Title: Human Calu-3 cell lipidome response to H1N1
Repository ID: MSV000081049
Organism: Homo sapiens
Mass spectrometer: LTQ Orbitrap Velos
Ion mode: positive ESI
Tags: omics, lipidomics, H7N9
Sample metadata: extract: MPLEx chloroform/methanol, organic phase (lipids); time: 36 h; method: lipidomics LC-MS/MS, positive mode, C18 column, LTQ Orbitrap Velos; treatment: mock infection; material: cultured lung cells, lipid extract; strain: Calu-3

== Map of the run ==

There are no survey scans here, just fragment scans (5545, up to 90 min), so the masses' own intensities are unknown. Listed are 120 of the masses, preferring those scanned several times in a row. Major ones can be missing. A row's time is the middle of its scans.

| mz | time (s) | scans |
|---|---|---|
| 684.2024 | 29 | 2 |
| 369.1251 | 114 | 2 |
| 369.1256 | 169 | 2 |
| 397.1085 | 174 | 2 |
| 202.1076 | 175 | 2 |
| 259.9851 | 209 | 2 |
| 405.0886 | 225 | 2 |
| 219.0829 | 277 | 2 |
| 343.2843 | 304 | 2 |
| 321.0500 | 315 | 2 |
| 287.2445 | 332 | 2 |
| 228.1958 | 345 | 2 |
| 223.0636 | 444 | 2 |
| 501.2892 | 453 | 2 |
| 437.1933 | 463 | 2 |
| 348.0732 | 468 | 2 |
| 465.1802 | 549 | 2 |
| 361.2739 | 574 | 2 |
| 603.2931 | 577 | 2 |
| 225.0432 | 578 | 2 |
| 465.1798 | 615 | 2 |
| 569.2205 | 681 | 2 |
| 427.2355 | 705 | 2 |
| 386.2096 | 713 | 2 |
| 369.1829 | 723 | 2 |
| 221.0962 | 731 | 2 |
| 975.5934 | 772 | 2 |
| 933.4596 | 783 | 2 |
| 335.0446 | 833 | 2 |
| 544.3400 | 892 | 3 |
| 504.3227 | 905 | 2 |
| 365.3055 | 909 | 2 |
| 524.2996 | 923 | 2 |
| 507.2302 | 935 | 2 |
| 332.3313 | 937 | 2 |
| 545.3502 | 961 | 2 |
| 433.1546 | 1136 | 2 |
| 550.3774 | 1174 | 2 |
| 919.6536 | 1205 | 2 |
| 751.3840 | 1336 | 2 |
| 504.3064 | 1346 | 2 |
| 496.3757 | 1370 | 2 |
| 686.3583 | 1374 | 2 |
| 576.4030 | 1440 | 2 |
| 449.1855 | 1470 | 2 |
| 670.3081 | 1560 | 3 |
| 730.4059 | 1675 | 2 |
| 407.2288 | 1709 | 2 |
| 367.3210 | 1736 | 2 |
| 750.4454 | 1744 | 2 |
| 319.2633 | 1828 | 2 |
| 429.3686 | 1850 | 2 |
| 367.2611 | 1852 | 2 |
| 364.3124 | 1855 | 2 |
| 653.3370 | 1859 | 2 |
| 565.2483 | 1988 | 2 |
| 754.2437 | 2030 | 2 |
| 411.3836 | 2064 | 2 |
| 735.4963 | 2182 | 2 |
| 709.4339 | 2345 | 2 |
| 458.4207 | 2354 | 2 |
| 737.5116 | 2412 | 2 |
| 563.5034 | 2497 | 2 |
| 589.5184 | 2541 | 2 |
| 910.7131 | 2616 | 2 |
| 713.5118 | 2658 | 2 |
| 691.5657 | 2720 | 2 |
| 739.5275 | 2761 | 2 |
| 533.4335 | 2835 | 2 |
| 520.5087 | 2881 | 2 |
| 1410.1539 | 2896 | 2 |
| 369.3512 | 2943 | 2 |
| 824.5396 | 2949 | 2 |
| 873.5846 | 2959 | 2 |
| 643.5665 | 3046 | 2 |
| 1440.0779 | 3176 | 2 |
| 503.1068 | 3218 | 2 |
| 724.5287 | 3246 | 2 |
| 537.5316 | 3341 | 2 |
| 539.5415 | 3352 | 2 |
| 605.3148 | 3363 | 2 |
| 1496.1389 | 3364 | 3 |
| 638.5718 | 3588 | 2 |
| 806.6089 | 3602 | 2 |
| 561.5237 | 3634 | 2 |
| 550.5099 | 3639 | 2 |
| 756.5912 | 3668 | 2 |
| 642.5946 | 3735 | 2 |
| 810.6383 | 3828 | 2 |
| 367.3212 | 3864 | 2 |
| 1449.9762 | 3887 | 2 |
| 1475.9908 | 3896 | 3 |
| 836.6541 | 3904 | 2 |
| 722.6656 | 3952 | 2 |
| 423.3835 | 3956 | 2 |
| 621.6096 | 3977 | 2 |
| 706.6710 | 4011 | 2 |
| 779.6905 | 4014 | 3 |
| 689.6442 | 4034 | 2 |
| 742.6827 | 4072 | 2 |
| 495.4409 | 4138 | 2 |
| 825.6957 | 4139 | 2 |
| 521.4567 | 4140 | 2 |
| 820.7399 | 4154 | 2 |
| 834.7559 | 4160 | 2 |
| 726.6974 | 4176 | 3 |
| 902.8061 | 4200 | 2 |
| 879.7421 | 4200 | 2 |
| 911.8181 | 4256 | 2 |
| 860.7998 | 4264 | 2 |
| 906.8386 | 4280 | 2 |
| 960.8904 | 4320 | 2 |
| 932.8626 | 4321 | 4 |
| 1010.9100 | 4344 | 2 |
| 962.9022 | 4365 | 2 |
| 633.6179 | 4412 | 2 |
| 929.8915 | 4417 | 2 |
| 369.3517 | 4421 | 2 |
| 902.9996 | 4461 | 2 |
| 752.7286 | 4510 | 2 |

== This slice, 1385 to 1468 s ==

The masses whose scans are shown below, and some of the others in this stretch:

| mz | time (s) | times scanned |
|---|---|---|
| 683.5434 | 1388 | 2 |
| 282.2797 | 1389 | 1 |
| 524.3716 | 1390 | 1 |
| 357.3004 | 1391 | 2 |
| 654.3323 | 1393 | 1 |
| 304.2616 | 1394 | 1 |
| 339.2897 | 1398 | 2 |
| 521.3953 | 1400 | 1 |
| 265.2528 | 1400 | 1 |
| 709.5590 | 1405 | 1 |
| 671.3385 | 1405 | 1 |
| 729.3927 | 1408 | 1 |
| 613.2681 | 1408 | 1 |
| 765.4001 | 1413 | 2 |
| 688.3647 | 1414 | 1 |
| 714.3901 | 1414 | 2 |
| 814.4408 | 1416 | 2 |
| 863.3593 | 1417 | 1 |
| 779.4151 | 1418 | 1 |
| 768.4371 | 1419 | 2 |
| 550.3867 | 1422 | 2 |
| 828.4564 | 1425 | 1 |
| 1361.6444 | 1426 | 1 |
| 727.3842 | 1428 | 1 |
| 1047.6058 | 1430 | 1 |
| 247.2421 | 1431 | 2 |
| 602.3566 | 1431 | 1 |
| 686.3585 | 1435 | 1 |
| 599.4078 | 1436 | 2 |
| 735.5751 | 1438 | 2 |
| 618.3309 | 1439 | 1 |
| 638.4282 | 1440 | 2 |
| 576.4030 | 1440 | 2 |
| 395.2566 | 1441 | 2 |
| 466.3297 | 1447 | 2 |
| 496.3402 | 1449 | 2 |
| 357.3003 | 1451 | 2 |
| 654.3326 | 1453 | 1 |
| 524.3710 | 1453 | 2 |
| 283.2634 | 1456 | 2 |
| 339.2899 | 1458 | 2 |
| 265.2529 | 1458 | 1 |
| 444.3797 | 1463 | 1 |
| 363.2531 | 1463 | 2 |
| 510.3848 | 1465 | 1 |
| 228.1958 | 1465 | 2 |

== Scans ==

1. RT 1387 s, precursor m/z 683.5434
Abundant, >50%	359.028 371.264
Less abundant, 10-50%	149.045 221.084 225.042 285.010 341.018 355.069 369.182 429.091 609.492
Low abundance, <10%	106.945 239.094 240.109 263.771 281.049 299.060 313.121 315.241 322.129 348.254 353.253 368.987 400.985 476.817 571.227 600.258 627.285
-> Likely siloxane background ion.

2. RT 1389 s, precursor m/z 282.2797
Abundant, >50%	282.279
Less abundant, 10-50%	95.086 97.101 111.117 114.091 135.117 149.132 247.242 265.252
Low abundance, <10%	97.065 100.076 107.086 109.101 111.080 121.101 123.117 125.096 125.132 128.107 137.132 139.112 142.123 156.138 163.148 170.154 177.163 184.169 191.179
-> [M+H]+ of FA 18:1 amide, C18H35NO; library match, given at the level the spectrum supports. Belongs to fatty acid amide.
Peak assignments:
- 95.086 C7H11+
- 97.065 C6H9O+
- 97.101 C7H13+
- 100.076 C5H10NO+
- 107.086 C8H11+
- 109.101 C8H13+
- 111.080 C7H11O+
- 111.117 C8H15+
- 114.091 C6H12NO+
- 121.101 C9H13+
- 123.117 C9H15+
- 125.096 C8H13O+
- 125.132 C9H17+
- 128.107 C7H14NO+
- 135.117 C10H15+
- 137.132 C10H17+
- 139.112 C9H15O+
- 142.123 C8H16NO+
- 149.132 C11H17+
- 156.138 C9H18NO+
- 170.154 C10H20NO+
- 184.169 C11H22NO+
- 247.242 C18H31+
- 265.252 C18H33O+
- 282.279 C18H36NO+ precursor

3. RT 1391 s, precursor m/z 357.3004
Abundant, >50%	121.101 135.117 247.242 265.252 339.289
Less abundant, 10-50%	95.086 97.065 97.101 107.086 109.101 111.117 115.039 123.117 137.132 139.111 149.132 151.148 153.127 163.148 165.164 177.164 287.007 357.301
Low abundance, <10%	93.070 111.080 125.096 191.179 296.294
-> Likely formula C21H40O4 ([M+H]+, ion C21H41O4+). Class: Glycerolipids.
Peak assignments:
- 93.070 C7H9+
- 95.086 C7H11+
- 97.065 C6H9O+
- 97.101 C7H13+
- 107.086 C8H11+
- 109.101 C8H13+
- 111.080 C7H11O+
- 111.117 C8H15+
- 115.039 C5H7O3+
- 121.101 C9H13+
- 123.117 C9H15+
- 125.096 C8H13O+
- 135.117 C10H15+
- 137.132 C10H17+
- 139.111 C9H15O+
- 149.132 C11H17+
- 151.148 C11H19+
- 153.127 C10H17O+
- 163.148 C12H19+
- 165.164 C12H21+
- 177.164 C13H21+
- 191.179 C14H23+
- 247.242 C18H31+
- 265.252 C18H33O+
- 339.289 C21H39O3+
- 357.301 C21H41O4+ precursor

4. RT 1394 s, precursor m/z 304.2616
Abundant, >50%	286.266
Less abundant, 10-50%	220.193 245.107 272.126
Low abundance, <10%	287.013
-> Comes out with scan 2, and the two masses fit one molecule, C18H35NO, as [M+H]+ there and [M+Na]+ here. The ion is then C18H35NNaO+.

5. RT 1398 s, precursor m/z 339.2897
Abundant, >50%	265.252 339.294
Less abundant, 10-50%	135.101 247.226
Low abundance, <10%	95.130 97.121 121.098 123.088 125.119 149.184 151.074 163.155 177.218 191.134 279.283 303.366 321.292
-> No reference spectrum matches. Candidate ion formulas, none certain: C21H39O3+ 0.45. By mass alone: 163.155 C6H19N4O+, 135.101 C6H15O3+.

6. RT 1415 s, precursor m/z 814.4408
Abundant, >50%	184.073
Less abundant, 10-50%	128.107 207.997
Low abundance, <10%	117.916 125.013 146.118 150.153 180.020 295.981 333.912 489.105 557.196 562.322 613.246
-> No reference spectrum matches. Formula: undetermined. By mass alone: 146.118 C7H16NO2+, 128.107 C7H14NO+.

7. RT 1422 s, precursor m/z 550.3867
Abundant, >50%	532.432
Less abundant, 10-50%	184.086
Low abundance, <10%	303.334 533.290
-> Tentative composition C28H57NO7P+.

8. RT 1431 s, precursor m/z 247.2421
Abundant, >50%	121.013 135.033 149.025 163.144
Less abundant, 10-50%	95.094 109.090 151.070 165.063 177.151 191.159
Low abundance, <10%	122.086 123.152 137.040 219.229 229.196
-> The ion is C18H31+. This scan alone may not settle the call. Much of the strong signal is not assigned to this ion.

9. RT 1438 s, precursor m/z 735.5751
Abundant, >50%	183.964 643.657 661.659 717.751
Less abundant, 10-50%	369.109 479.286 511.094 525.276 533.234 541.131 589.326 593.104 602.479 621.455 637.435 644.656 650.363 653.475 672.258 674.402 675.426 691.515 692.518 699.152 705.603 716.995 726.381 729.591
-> Tentative composition C42H80NaO8+. This ion alone may not settle the call.

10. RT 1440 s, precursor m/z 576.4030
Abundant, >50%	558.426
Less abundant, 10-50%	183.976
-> Tentative composition C30H59NO7P+. Much of the strong signal is not assigned to this ion.

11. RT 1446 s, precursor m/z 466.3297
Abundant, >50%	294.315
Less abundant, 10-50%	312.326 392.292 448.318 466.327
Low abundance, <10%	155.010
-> Likely formula C23H48NO6P ([M+H]+, ion C23H49NO6P+). Class: Glycerophospholipids.
Peak assignments:
- 294.315 C20H40N+
- 312.326 C20H42NO+
- 392.292 C20H43NO4P+
- 448.318 C23H47NO5P+
- 466.327 C23H49NO6P+ precursor

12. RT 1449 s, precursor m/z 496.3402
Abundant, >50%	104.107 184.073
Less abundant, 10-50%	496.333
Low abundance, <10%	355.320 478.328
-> The ion is C24H51NO7P+. Class: Glycerophospholipids.
Peak assignments:
- 104.107 C5H14NO+
- 184.073 C5H15NO4P+
- 355.320 C22H43O3+
- 478.328 C24H49NO6P+

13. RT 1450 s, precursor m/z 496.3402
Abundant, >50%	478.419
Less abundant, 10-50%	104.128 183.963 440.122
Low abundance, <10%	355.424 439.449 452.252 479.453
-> Tentative composition C24H51NO7P+. Much of the strong signal is not assigned to this ion.

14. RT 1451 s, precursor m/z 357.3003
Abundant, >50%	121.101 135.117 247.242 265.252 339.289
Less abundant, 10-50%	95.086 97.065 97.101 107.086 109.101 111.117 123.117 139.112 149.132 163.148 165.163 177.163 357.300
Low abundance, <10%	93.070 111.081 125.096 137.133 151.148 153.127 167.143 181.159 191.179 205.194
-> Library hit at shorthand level: MG 18:1 | C21H40O4 | [M+H]+. Belongs to monoacylglycerol.
Peak assignments:
- 93.070 C7H9+
- 95.086 C7H11+
- 97.065 C6H9O+
- 97.101 C7H13+
- 107.086 C8H11+
- 109.101 C8H13+
- 111.081 C7H11O+
- 111.117 C8H15+
- 121.101 C9H13+
- 123.117 C9H15+
- 125.096 C8H13O+
- 135.117 C10H15+
- 137.133 C10H17+
- 139.112 C9H15O+
- 149.132 C11H17+
- 151.148 C11H19+
- 153.127 C10H17O+
- 163.148 C12H19+
- 165.163 C12H21+
- 167.143 C11H19O+
- 177.163 C13H21+
- 191.179 C14H23+
- 247.242 C18H31+
- 265.252 C18H33O+
- 339.289 C21H39O3+
- 357.300 C21H41O4+ precursor

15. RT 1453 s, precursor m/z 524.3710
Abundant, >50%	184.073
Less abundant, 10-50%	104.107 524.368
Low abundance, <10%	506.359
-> lysophosphatidylcholine; LPC 18:0; C26H54NO7P; [M+H]+.
Peak assignments:
- 104.107 C5H14NO+
- 184.073 C5H15NO4P+
- 506.359 C26H53NO6P+
- 524.368 C26H55NO7P+ precursor

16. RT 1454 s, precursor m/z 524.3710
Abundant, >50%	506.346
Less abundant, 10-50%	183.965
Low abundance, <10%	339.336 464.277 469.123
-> The ion is C26H55NO7P+. This scan alone may not settle the call. Much of the strong signal is not assigned to this ion.

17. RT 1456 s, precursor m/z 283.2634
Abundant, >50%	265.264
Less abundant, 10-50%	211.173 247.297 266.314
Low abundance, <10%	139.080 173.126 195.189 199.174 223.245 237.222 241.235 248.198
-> The ion is C18H35O2+. This scan alone may not settle the call.

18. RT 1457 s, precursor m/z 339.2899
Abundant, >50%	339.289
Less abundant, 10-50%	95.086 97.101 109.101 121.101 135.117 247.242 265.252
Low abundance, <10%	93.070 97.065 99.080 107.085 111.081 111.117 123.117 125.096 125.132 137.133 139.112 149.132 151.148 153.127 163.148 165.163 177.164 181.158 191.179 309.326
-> [M+H-H2O]+ of MG 18:1, C21H40O4; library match, given at the level the spectrum supports. The chain is known only by its carbons and double bonds. Belongs to monoacylglycerol.
Peak assignments:
- 93.070 C7H9+
- 95.086 C7H11+
- 97.065 C6H9O+
- 97.101 C7H13+
- 99.080 C6H11O+
- 107.085 C8H11+
- 109.101 C8H13+
- 111.081 C7H11O+
- 111.117 C8H15+
- 121.101 C9H13+
- 123.117 C9H15+
- 125.096 C8H13O+
- 125.132 C9H17+
- 135.117 C10H15+
- 137.133 C10H17+
- 139.112 C9H15O+
- 149.132 C11H17+
- 151.148 C11H19+
- 153.127 C10H17O+
- 163.148 C12H19+
- 165.163 C12H21+
- 177.164 C13H21+
- 181.158 C12H21O+
- 191.179 C14H23+
- 247.242 C18H31+
- 265.252 C18H33O+
- 339.289 C21H39O3+ precursor

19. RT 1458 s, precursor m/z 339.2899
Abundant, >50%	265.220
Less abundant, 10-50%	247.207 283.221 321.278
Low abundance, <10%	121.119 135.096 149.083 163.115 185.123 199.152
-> Tentative composition C21H39O3+. Much of the strong signal is not assigned to this ion.

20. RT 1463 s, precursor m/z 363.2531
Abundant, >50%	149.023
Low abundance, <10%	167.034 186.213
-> Likely Diheptyl phthalate, CCCCCCCOC(=O)c1ccccc1C(=O)OCCCCCCC or a close isomer (C22H34O4, [M+H]+). Class: Benzene and substituted derivatives.
Candidates for C22H34O4 [M+H]+, with the chance of each:
- Diheptyl phthalate, CCCCCCCOC(=O)c1ccccc1C(=O)OCCCCCCC (34%)
- Diisoheptyl phthalate, CC(C)CCCCOC(=O)c1ccccc1C(=O)OCCCCC(C)C (9%)
- something else (57%)
Peak assignments:
- 149.023 C8H5O3+

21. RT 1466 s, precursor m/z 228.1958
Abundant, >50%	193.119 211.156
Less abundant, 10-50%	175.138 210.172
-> Tentative composition C13H26NO2+. This scan alone may not settle the call. Much of the strong signal is not assigned to this ion.

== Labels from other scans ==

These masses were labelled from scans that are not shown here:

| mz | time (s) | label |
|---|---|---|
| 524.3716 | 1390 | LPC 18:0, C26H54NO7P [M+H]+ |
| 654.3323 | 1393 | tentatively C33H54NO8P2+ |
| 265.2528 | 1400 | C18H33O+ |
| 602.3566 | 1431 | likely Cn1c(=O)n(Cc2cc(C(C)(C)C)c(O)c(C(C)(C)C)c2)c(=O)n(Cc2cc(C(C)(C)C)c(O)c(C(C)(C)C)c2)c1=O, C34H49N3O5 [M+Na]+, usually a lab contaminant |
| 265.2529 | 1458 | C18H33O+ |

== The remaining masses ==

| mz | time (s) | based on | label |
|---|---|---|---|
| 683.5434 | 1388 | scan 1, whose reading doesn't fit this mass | unknown |
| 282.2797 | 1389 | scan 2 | putatively FA 18:1 amide, C18H35NO [M+H]+, usually a lab contaminant |
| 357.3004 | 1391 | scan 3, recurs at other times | probably C21H40O4 [M+H]+ (perhaps background, or a peak's tail) |
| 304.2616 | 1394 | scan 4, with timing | probably [M+Na]+ of the molecule that gives 282.2797 (putatively FA 18:1 amide), usually a lab contaminant |
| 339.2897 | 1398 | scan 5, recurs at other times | unknown (perhaps background, or a peak's tail) |
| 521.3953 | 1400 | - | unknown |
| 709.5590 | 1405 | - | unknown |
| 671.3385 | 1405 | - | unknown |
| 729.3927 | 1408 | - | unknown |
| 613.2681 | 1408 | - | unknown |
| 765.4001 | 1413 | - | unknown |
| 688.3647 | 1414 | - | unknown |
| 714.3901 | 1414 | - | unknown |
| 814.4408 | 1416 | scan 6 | unknown |
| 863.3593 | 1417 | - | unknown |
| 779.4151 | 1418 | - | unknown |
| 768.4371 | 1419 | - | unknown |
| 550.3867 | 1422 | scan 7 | tentatively C28H57NO7P+ |
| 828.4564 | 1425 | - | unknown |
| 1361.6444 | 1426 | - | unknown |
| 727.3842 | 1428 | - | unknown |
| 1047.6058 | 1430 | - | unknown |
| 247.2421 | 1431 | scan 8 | probably C18H31+ (the spectrum may be mixed) |
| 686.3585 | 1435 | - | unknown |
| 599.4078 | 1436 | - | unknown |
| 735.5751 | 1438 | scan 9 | tentatively C42H80NaO8+ |
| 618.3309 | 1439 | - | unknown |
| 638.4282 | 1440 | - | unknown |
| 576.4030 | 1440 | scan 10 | tentatively C30H59NO7P+ (the spectrum may be mixed) |
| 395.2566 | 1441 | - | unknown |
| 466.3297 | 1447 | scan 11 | probably C23H48NO6P [M+H]+ |
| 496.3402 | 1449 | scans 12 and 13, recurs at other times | C24H51NO7P+ (perhaps background, or a peak's tail) |
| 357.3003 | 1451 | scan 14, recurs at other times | putatively MG 18:1, C21H40O4 [M+H]+ (perhaps background, or a peak's tail) |
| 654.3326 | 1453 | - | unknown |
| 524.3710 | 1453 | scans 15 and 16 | LPC 18:0, C26H54NO7P [M+H]+ |
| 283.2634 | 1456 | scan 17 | probably C18H35O2+ |
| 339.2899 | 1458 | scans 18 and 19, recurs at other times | putatively MG 18:1, C21H40O4 [M+H-H2O]+ (perhaps background, or a peak's tail) |
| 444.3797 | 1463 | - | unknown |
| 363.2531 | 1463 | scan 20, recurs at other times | likely Diheptyl phthalate or an isomer, C22H34O4 [M+H]+, usually a lab contaminant (perhaps background, or a peak's tail) |
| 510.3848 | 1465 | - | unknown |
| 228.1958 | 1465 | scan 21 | tentatively C13H26NO2+ (the spectrum may be mixed) |

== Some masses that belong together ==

- At 1389 s, 2 masses probably come from one molecule, putatively FA 18:1 amide (C18H35NO), usually a lab contaminant: 282.2797 [M+H]+ and 304.2616 [M+Na]+.